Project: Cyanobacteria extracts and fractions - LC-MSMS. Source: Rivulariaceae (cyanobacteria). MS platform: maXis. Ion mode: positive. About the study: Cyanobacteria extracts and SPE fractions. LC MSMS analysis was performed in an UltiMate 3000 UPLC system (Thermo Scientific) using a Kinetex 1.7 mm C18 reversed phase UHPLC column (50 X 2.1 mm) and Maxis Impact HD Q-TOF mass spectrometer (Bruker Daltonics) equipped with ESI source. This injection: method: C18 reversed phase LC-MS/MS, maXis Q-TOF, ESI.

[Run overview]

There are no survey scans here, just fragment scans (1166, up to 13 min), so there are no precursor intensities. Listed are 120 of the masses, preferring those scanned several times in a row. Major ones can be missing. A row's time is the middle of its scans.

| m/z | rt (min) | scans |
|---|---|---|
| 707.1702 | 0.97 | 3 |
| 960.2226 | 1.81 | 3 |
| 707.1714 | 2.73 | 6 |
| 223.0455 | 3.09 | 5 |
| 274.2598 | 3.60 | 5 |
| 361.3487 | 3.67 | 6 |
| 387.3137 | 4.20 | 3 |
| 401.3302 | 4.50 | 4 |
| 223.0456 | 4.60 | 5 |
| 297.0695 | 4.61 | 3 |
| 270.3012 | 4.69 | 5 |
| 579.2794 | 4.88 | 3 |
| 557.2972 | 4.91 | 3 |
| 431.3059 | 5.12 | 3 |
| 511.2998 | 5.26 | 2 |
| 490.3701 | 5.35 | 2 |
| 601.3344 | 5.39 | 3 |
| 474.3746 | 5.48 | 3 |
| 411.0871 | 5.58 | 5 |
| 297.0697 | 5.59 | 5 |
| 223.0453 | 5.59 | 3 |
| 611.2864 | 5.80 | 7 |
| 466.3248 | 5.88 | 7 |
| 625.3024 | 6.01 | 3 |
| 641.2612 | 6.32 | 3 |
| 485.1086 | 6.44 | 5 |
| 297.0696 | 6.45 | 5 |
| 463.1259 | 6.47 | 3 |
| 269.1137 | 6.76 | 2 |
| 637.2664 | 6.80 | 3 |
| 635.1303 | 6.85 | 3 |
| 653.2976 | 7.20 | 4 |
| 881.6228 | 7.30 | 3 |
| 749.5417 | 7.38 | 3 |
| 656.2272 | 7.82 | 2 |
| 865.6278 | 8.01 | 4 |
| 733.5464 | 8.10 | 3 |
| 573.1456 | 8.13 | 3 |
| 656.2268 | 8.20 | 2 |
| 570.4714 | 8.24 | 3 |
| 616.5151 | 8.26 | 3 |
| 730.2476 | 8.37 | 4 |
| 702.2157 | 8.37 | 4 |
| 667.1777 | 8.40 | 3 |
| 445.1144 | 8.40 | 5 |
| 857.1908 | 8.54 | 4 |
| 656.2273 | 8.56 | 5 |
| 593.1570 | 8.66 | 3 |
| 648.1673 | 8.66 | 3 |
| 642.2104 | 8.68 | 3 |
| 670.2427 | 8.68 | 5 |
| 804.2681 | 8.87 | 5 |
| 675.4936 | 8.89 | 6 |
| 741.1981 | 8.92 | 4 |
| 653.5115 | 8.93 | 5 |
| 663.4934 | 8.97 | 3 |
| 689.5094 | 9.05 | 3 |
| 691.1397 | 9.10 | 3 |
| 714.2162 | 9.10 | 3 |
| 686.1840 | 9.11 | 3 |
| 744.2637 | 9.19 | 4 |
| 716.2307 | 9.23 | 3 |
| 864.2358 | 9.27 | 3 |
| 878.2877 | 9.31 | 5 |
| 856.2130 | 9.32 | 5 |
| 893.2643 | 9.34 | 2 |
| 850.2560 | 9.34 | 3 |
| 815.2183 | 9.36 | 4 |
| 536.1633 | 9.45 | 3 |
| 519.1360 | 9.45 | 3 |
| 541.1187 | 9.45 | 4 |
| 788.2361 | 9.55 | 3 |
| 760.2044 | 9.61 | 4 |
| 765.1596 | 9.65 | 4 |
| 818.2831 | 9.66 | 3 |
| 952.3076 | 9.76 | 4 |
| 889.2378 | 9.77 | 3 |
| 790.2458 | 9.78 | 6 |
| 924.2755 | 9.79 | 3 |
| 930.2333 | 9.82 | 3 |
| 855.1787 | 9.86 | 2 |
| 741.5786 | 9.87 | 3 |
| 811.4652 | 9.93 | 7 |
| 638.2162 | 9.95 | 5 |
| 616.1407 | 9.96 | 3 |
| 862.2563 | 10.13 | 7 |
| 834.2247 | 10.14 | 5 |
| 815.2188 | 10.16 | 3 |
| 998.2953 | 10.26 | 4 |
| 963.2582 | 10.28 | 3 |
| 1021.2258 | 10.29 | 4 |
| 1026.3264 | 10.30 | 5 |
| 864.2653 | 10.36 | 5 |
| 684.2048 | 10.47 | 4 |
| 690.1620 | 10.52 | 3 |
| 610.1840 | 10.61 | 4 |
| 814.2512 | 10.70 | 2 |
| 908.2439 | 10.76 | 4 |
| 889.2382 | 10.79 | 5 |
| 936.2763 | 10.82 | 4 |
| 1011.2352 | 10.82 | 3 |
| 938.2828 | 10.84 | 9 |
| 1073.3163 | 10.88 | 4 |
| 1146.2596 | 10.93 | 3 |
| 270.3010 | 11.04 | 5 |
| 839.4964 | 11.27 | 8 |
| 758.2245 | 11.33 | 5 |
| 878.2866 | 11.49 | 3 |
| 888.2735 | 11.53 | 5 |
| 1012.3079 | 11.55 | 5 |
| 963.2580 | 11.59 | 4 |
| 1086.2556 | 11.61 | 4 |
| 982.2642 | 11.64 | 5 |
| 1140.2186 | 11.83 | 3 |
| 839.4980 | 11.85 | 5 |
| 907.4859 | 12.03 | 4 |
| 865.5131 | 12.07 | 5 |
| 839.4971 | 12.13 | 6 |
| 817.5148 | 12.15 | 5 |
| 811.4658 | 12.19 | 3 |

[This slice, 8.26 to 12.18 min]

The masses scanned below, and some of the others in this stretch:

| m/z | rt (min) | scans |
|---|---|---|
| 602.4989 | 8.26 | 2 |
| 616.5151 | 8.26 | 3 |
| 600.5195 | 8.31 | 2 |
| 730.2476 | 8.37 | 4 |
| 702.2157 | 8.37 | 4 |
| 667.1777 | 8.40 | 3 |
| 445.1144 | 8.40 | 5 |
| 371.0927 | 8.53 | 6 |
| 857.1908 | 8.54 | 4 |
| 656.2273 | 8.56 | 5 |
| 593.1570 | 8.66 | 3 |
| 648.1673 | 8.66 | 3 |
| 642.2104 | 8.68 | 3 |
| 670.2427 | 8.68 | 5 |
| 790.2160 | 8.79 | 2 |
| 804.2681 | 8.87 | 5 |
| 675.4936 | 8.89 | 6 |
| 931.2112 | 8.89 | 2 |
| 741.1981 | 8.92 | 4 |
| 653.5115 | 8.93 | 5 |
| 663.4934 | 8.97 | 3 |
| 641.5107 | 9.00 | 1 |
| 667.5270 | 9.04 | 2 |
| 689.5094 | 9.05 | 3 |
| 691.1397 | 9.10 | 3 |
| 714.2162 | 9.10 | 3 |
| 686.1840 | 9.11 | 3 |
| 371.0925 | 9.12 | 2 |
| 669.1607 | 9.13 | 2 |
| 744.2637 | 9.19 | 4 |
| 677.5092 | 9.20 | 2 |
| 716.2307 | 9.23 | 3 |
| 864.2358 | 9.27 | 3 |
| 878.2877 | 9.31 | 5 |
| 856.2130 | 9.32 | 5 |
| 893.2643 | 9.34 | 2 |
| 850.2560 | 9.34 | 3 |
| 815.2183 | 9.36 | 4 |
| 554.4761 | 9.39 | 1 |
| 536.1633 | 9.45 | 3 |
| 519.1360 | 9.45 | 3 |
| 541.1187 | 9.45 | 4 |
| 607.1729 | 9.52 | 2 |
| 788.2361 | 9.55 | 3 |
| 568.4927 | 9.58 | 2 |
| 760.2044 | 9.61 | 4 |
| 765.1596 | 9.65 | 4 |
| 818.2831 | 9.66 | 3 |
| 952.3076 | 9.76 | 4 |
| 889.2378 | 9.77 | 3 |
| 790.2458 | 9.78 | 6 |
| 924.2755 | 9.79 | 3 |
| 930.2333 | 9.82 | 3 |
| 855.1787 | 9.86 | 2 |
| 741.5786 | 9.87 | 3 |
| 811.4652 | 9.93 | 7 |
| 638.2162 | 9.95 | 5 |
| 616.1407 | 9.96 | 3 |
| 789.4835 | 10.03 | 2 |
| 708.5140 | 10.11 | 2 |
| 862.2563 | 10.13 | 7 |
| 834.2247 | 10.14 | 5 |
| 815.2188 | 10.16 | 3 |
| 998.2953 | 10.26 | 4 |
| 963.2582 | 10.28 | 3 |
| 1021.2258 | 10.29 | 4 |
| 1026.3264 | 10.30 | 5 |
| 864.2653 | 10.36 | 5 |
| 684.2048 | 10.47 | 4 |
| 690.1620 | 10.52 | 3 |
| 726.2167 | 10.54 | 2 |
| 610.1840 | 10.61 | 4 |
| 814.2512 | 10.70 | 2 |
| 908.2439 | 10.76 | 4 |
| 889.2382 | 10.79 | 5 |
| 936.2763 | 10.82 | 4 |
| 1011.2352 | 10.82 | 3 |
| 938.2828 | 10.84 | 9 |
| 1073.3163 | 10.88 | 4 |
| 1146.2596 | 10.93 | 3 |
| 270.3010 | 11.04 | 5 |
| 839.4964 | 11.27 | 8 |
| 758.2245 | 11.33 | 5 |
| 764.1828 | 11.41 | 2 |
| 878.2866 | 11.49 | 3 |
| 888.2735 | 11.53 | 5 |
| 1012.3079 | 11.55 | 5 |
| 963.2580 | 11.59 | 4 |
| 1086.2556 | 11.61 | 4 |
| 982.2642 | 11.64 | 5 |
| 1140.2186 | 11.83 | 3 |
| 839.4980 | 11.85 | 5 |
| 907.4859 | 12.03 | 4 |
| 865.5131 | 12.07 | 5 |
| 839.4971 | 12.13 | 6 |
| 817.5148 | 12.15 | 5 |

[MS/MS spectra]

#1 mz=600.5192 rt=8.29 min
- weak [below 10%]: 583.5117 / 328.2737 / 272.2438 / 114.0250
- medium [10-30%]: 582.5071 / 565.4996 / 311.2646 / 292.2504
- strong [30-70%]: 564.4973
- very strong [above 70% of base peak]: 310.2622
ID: Tentative composition C35H70NO6+. Much of the strong signal is not assigned to this ion.

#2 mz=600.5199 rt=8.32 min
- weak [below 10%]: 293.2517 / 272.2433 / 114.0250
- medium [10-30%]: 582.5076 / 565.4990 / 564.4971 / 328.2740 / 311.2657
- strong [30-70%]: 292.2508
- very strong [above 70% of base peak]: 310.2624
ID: Tentative composition C35H70NO6+.

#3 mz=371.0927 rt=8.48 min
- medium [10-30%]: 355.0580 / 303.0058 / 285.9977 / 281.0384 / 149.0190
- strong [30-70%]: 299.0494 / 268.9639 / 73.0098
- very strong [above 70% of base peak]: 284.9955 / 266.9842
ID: Candidate ion formulas, none certain: C15H19N2O7S+, score 0.12.

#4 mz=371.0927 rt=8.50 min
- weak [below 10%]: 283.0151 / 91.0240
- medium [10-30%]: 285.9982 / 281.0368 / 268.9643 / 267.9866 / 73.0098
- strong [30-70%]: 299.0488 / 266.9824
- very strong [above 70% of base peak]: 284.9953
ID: Candidate ion formulas, none certain: C15H19N2O7S+, score 0.09.

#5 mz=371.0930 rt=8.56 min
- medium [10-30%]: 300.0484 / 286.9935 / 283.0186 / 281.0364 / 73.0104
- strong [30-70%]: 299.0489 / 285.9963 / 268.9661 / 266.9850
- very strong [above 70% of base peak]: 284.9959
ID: Probably not a sample metabolite as such: iron adduct ion, FeC14H23N2O6+. A better scan would help confirm this. Confidence 0.69.

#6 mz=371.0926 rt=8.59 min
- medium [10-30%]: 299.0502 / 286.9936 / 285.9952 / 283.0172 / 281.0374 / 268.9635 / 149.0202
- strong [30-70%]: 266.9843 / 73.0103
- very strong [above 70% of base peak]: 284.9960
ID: Probably not a sample metabolite as such: iron adduct ion, FeC14H23N2O6+. A better scan would help confirm this. Confidence 0.68.

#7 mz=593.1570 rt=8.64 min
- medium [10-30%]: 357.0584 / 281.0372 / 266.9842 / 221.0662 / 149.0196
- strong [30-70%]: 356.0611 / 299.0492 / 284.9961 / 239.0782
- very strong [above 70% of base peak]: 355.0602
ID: Candidate ion formulas, none certain: C31H26N2NaO9+, score 0.10.

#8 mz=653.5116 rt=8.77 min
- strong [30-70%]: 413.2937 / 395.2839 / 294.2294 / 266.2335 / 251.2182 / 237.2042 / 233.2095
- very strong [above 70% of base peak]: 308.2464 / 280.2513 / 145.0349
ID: Composition C37H69N2O7+; not identified further. Confidence 0.95. Likely class: Carboxylic acids and derivatives. This ion alone may not settle the call.
Annotated peaks:
  233.2095: C13H29O3+

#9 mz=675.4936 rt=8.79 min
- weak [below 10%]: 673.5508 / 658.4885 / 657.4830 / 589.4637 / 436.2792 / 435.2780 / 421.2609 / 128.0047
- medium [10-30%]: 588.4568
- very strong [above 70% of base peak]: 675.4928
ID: Tentatively CC(C)CCCCCCCC=CCCC(=O)OC(CCCCCCCCCCCC(C)C)CC(=O)NCC(=O)NC(CO)C(=O)O or a related isomer (C37H68N2O7, [M+Na]+). Confidence 0.51. Likely class: Carboxylic acids and derivatives.
Structure candidates for C37H68N2O7 [M+Na]+, most likely first:
  CC(C)CCCCCCCC=CCCC(=O)OC(CCCCCCCCCCCC(C)C)CC(=O)NCC(=O)NC(CO)C(=O)O: 0.38
  CCCCCC=CCCCCCCCC(=O)OC(CCCCCCCC)CCCCCCCC(=O)NCC(=O)NC(CO)C(=O)O: 0.13
  CCCCCC=CCCCCCCCC(=O)OC(CCCCCCC)CCCCCCCCC(=O)NCC(=O)NC(CO)C(=O)O (in silico): 0.03
  not listed: 0.46
Annotated peaks:
  675.4928: precursor
  657.4830: C37H66N2NaO6+
  421.2609: C24H37O6+

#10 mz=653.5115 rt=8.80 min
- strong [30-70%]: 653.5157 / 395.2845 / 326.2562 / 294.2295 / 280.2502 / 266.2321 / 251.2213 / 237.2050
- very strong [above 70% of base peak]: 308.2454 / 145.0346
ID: Comes out with scan 9, and together they fit one molecule, C37H68N2O7, as [M+Na]+ there and [M+H]+ here. That would make the ion C37H69N2O7+.

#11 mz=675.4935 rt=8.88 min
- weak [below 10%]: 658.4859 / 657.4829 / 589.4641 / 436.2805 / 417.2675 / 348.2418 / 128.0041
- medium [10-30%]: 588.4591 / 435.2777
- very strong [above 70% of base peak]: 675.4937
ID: Composition C37H68N2NaO7+; not identified further. Confidence 1.00. Likely class: Carboxylic acids and derivatives.
Annotated peaks:
  675.4937: precursor
  657.4829: C37H66N2NaO6+

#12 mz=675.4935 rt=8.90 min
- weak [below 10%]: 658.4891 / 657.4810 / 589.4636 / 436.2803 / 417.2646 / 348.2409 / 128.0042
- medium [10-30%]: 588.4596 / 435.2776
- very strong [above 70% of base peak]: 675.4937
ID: Composition C37H68N2NaO7+; not identified further. Confidence 1.00.
Annotated peaks:
  675.4937: precursor
  657.4810: C37H66N2NaO6+

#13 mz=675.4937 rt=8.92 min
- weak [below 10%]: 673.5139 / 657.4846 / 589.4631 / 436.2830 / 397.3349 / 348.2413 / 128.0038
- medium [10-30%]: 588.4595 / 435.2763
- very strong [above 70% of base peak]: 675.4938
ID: Tentatively CC(C)CCCCCCCC=CCCC(=O)OC(CCCCCCCCCCCC(C)C)CC(=O)NCC(=O)NC(CO)C(=O)O or a related isomer (C37H68N2O7, [M+Na]+). Confidence 0.52. Likely class: Carboxylic acids and derivatives.
Structure candidates for C37H68N2O7 [M+Na]+, most likely first:
  CC(C)CCCCCCCC=CCCC(=O)OC(CCCCCCCCCCCC(C)C)CC(=O)NCC(=O)NC(CO)C(=O)O: 0.38
  CCCCCC=CCCCCCCCC(=O)OC(CCCCCCCC)CCCCCCCC(=O)NCC(=O)NC(CO)C(=O)O: 0.13
  CCCCCC=CCCCCCCCC(=O)OC(CCCCCCC)CCCCCCCCC(=O)NCC(=O)NC(CO)C(=O)O (in silico): 0.03
  not listed: 0.46
Annotated peaks:
  675.4938: precursor
  657.4846: C37H66N2NaO6+
  435.2763: C25H39O6+

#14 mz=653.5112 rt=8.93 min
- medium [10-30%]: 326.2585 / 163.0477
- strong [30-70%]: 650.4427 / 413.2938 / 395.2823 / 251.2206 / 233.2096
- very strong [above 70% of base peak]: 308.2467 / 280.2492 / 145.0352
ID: Appears at about the same time as scan 9, and together they fit one molecule, C37H68N2O7, as [M+Na]+ there and [M+H]+ here. The ion is then C37H69N2O7+.

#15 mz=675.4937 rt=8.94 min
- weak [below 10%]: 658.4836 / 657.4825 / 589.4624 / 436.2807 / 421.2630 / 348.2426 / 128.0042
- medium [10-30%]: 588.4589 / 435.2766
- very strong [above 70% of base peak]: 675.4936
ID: Tentatively CC(C)CCCCCCCC=CCCC(=O)OC(CCCCCCCCCCCC(C)C)CC(=O)NCC(=O)NC(CO)C(=O)O or a related isomer (C37H68N2O7, [M+Na]+). Confidence 0.52. Likely class: Carboxylic acids and derivatives.
Structure candidates for C37H68N2O7 [M+Na]+, most likely first:
  CC(C)CCCCCCCC=CCCC(=O)OC(CCCCCCCCCCCC(C)C)CC(=O)NCC(=O)NC(CO)C(=O)O: 0.38
  CCCCCC=CCCCCCCCC(=O)OC(CCCCCCCC)CCCCCCCC(=O)NCC(=O)NC(CO)C(=O)O: 0.13
  CCCCCC=CCCCCCCCC(=O)OC(CCCCCCC)CCCCCCCCC(=O)NCC(=O)NC(CO)C(=O)O (in silico): 0.03
  not listed: 0.46
Annotated peaks:
  675.4936: precursor
  657.4825: C37H66N2NaO6+
  435.2766: C25H39O6+

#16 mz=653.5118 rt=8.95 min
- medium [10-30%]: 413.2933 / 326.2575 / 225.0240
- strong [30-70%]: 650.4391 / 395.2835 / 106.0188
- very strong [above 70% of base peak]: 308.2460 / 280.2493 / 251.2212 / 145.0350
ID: Elutes with scan 9, and the two masses fit one molecule, C37H68N2O7, as [M+Na]+ there and [M+H]+ here. That would make the ion C37H69N2O7+.

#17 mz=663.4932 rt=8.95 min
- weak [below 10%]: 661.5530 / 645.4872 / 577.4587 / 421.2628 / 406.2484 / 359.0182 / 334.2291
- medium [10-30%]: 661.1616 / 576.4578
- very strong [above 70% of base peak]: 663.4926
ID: Composition C36H68N2NaO7+; not identified further. A better scan would help confirm this.

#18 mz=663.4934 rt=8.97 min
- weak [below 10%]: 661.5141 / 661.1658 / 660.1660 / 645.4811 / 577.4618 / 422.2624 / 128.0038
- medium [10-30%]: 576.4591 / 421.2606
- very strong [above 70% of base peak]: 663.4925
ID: Composition C36H68N2NaO7+; not identified further. A better scan would help confirm this.

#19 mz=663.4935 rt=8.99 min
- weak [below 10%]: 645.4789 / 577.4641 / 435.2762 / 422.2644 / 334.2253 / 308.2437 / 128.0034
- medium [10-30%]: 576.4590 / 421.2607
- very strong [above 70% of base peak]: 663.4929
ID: Tentatively Topostin D (D640), CCCCCCCCCCCCCC(CC(=O)NCC(=O)NC(CO)C(=O)O)OC(=O)CCCCCCCCCCCC(C)C or a related isomer (C36H68N2O7, [M+Na]+). Confidence 0.52. Likely class: Carboxylic acids and derivatives.
Annotated peaks:
  663.4929: precursor
  645.4789: C36H66N2NaO6+
  308.2437: C15H34NO5+

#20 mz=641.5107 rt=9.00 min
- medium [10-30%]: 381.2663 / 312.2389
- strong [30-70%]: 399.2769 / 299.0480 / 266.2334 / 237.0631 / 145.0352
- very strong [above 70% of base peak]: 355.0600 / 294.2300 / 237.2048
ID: Elutes with scan 19, and together they fit one molecule, C36H68N2O7, as [M+Na]+ there and [M+H]+ here. So this ion is probably C36H69N2O7+.

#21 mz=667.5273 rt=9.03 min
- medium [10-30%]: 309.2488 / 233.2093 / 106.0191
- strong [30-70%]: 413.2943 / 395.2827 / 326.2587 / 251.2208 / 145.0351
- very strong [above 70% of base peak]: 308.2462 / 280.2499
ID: Not annotated.

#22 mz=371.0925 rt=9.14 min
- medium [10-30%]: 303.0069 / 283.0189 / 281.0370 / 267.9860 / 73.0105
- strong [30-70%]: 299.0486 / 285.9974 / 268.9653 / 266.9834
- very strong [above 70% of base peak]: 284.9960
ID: Probably not a sample metabolite as such: iron adduct ion, FeC14H23N2O6+. A better scan would help confirm this. Confidence 0.72.

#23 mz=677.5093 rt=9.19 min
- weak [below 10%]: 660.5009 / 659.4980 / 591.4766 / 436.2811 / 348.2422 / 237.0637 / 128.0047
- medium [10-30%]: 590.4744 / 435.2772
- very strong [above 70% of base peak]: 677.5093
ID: C37H70N2NaO7+; most likely C37H70N2O7 as [M+Na]+. No structure assigned. Confidence 0.96. Likely class: Carboxylic acids and derivatives.
Structure candidates for C37H70N2O7 [M+Na]+, most likely first:
  CC(C)CCCCCCCCCCCC(=O)OC(CCCCCCCCCCCC(C)C)CC(=O)NCC(=O)NC(CO)C(=O)O: 0.48
  NAGlySer 15:0/17:0, CCCCCCCCCCCCCCC(=O)OC(CCCCCCCC)CCCCCCCC(=O)NCC(=O)NC(CO)C(=O)O: 0.07
  CCCC(C)CCCCCCCCCC(CC(=O)NCC(=O)NC(CO)C(=O)O)OC(=O)CCCCCCCCCCCC(C)C: 0.05
  not listed: 0.40
Annotated peaks:
  659.4980: C37H68N2NaO6+

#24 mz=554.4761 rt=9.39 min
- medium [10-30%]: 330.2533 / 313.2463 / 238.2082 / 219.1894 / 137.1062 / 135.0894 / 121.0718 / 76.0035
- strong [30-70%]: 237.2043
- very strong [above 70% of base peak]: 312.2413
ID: Unassigned.

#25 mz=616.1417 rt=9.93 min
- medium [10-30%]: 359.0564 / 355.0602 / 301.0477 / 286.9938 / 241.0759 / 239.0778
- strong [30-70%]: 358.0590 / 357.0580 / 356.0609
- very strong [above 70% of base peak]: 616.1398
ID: No annotation.

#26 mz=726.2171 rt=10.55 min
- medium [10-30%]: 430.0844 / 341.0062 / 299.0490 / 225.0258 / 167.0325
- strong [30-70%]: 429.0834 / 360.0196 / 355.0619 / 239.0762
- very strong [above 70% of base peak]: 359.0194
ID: Candidate ion formulas, none certain: C25H44NO21S+, score 0.11.

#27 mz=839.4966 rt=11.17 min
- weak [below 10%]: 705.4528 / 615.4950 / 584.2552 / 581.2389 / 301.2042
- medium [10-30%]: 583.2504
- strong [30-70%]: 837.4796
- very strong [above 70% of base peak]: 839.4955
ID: Tentative composition C46H72NaO12+.

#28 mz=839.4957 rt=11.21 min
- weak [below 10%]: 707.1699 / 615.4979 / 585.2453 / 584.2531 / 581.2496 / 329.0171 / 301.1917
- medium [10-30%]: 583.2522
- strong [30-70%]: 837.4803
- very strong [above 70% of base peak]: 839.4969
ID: Tentative composition C46H72NaO12+.

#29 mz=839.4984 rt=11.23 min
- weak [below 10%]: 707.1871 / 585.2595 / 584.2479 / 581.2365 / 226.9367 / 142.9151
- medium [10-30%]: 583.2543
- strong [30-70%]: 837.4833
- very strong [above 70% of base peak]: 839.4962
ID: Tentative composition C46H72NaO12+. A better scan would help confirm this.

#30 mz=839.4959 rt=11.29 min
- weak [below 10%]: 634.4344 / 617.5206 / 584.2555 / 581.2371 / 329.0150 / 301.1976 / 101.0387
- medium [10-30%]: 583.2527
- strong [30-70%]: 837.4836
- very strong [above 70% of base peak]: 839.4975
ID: Tentative composition C46H72NaO12+.

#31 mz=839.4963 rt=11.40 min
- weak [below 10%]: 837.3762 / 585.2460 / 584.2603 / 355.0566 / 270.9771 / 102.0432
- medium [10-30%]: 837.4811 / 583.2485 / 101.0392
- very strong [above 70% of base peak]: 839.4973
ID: Tentative composition C46H72NaO12+. Confidence 0.57.
Annotated peaks:
  839.4973: precursor
  583.2485: C30H40NaO10+
  101.0392: C8H5+

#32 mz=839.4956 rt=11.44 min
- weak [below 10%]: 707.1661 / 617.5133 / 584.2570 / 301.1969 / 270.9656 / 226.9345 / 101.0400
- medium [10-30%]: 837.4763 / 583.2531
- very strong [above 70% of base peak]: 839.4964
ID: Tentative composition C46H72NaO12+.

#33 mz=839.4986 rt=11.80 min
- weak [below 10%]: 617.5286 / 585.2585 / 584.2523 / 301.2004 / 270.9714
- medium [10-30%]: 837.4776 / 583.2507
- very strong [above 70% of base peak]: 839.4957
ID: C46H72NaO12+; most likely C46H72O12 as [M+Na]+. No structure assigned. Confidence 0.70. Likely class: Steroids and steroid derivatives.
Annotated peaks:
  839.4957: precursor
  583.2507: C30H40NaO10+

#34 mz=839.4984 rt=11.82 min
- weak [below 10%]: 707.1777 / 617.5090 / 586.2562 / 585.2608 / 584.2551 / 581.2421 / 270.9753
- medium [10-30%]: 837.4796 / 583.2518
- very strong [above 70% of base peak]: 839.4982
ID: Tentative composition C46H72NaO12+. Confidence 0.85.
Annotated peaks:
  839.4982: precursor
  583.2518: C30H40NaO10+

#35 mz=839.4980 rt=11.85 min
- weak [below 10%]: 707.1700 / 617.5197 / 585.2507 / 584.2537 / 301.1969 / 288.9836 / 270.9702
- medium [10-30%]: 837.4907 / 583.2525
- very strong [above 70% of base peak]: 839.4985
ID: C46H72NaO12+; most likely C46H72O12 as [M+Na]+. No structure assigned. Confidence 0.70.
Annotated peaks:
  839.4985: precursor
  583.2525: C30H40NaO10+
  288.9836: C9H5O11+

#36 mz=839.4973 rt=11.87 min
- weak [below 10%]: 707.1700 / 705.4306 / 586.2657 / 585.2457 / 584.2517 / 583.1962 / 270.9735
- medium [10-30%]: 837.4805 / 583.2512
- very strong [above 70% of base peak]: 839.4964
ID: Tentative composition C46H72NaO12+. Confidence 0.85. Likely class: Steroids and steroid derivatives.
Annotated peaks:
  839.4964: precursor
  583.2512: C30H40NaO10+

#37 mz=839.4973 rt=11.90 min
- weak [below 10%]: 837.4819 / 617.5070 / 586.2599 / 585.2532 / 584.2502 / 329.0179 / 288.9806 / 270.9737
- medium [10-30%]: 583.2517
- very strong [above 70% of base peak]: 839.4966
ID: Tentative composition C46H72NaO12+. Confidence 0.85. Likely class: Steroids and steroid derivatives.
Annotated peaks:
  839.4966: precursor
  583.2517: C30H40NaO10+

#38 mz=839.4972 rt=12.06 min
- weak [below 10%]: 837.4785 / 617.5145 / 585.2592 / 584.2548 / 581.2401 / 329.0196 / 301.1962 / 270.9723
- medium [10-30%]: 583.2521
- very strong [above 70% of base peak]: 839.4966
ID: C46H72NaO12+; most likely C46H72O12 as [M+Na]+. No structure assigned. Confidence 0.70. Likely class: Steroids and steroid derivatives.
Annotated peaks:
  839.4966: precursor
  583.2521: C30H40NaO10+

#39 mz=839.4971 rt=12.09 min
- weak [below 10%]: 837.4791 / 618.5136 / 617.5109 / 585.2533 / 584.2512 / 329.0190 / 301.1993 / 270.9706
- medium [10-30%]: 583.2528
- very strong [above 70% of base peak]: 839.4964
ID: C46H72NaO12+; most likely C46H72O12 as [M+Na]+. No structure assigned.

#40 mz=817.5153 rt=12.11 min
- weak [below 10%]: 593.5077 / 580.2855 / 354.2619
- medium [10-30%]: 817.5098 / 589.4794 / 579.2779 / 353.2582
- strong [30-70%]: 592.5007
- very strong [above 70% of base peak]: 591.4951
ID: Appears at about the same time as scan 38, and the two masses fit one molecule, C46H72O12, as [M+Na]+ there and [M+H]+ here. So this ion is probably C46H73O12+.
Annotated peaks:
  817.5098: precursor
  593.5077: C44H65+
  579.2779: C30H43O11+

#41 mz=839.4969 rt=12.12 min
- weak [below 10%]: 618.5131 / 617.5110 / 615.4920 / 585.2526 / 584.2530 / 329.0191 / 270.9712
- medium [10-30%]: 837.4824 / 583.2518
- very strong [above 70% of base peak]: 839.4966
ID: Tentative composition C46H72NaO12+.

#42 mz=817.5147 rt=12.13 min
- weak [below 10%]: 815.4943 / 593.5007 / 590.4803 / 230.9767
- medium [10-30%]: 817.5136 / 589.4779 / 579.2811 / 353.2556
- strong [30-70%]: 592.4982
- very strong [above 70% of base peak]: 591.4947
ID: Elutes with scan 38, and the two masses fit one molecule, C46H72O12, as [M+Na]+ there and [M+H]+ here. That would make the ion C46H73O12+.
Annotated peaks:
  817.5136: precursor
  579.2811: C30H43O11+
  353.2556: C17H37O7+

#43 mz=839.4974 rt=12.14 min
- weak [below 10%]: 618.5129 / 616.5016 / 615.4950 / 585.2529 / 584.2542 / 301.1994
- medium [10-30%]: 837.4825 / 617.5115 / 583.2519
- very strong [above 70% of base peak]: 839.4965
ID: Tentative composition C46H72NaO12+.

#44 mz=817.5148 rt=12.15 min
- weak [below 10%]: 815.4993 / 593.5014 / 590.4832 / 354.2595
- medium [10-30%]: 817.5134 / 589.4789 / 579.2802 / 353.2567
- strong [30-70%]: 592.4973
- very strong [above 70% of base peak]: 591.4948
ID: Elutes with scan 38, and together they fit one molecule, C46H72O12, as [M+Na]+ there and [M+H]+ here. The ion is then C46H73O12+.
Annotated peaks:
  817.5134: precursor
  579.2802: C30H43O11+

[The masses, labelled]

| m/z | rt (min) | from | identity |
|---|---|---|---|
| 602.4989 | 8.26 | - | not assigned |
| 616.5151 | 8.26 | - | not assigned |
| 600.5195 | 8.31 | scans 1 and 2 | tentatively C35H70NO6+ (the spectrum may be mixed) |
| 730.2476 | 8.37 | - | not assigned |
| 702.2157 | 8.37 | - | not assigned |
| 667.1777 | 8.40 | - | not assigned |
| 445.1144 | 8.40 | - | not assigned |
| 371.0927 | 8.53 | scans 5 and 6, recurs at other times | probably an iron adduct ion (perhaps background, or a peak's tail) |
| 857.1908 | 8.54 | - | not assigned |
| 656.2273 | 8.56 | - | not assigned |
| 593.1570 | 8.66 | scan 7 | not assigned |
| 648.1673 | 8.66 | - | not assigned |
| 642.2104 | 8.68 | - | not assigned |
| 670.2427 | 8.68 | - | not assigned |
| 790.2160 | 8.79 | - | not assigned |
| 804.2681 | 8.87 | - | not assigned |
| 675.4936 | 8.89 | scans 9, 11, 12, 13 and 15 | tentatively CC(C)CCCCCCCC=CCCC(=O)OC(CCCCCCCCCCCC(C)C)CC(=O)NCC(=O)NC(CO)C(=O)O or an isomer, C37H68N2O7 [M+Na]+ |
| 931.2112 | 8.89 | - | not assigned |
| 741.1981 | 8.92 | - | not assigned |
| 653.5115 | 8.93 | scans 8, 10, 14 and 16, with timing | probably [M+H]+ of the molecule that gives 675.4936 (C37H68N2O7) |
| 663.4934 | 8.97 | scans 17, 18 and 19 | tentatively Topostin D (D640) or an isomer, C36H68N2O7 [M+Na]+ |
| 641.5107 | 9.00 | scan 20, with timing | probably [M+H]+ of the molecule that gives 663.4934 (tentatively Topostin D (D640) or an isomer) |
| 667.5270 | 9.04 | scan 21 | not assigned |
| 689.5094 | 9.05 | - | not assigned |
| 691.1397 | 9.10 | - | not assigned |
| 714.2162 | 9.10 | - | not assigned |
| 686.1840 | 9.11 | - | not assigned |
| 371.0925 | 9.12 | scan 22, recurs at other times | probably an iron adduct ion (perhaps background, or a peak's tail) |
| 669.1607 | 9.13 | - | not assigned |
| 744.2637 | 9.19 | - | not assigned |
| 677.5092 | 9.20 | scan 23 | probably C37H70N2O7 [M+Na]+ |
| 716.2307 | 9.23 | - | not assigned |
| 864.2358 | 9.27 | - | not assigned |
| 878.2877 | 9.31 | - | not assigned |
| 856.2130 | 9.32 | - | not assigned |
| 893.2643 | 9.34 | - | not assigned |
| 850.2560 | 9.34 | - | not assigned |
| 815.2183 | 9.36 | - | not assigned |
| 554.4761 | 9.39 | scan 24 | not assigned |
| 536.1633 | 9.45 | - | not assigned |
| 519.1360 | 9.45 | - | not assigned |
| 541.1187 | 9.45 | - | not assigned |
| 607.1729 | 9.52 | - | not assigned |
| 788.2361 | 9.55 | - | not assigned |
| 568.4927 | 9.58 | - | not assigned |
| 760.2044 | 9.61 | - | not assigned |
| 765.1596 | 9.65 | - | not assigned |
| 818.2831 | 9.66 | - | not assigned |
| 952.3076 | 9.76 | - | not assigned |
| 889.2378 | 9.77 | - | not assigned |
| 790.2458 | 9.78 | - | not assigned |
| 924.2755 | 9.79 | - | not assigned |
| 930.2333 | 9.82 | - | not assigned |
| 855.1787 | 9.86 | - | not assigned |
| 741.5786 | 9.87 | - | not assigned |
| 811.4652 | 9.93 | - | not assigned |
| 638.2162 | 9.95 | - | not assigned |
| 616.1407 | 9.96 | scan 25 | not assigned |
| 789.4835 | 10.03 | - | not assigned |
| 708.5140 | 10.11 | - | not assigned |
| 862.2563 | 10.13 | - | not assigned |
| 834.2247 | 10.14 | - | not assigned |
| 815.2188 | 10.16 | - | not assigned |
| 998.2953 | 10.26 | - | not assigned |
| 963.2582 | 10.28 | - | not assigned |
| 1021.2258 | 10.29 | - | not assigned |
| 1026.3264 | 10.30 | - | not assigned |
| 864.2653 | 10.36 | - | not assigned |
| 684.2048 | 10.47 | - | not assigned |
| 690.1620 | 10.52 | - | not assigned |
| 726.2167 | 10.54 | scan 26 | not assigned |
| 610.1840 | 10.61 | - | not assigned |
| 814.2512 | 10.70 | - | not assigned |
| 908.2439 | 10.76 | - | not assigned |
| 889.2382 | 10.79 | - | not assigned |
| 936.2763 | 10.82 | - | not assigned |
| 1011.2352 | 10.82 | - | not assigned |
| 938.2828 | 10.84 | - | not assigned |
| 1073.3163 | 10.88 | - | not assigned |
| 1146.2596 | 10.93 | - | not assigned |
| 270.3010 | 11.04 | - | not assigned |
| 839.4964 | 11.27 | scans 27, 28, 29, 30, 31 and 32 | tentatively C46H72NaO12+ |
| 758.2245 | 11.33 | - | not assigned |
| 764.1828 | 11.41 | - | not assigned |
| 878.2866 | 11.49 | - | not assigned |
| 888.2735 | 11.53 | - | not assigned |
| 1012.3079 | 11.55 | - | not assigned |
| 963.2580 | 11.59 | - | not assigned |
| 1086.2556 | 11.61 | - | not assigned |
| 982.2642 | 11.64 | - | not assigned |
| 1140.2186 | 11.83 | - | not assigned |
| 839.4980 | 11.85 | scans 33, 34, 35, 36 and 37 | probably C46H72O12 [M+Na]+ |
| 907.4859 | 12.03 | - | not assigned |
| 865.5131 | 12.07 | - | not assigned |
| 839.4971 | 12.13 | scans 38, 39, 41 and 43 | probably C46H72O12 [M+Na]+ |
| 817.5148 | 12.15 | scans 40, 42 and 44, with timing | probably [M+H]+ of the molecule that gives 839.4971 (C46H72O12) |

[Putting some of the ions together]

- At 8.89 min, 2 masses probably come from one molecule, tentatively CC(C)CCCCCCCC=CCCC(=O)OC(CCCCCCCCCCCC(C)C)CC(=O)NCC(=O)NC(CO)C(=O)O or an isomer (C37H68N2O7): 675.4936 [M+Na]+ and 653.5115 [M+H]+.
- At 8.97 min, 2 masses probably come from one molecule, tentatively Topostin D (D640) or an isomer (C36H68N2O7): 663.4934 [M+Na]+ and 641.5107 [M+H]+.
- At 12.13 min, 2 masses probably come from one molecule, C46H72O12: 839.4971 [M+Na]+ and 817.5148 [M+H]+.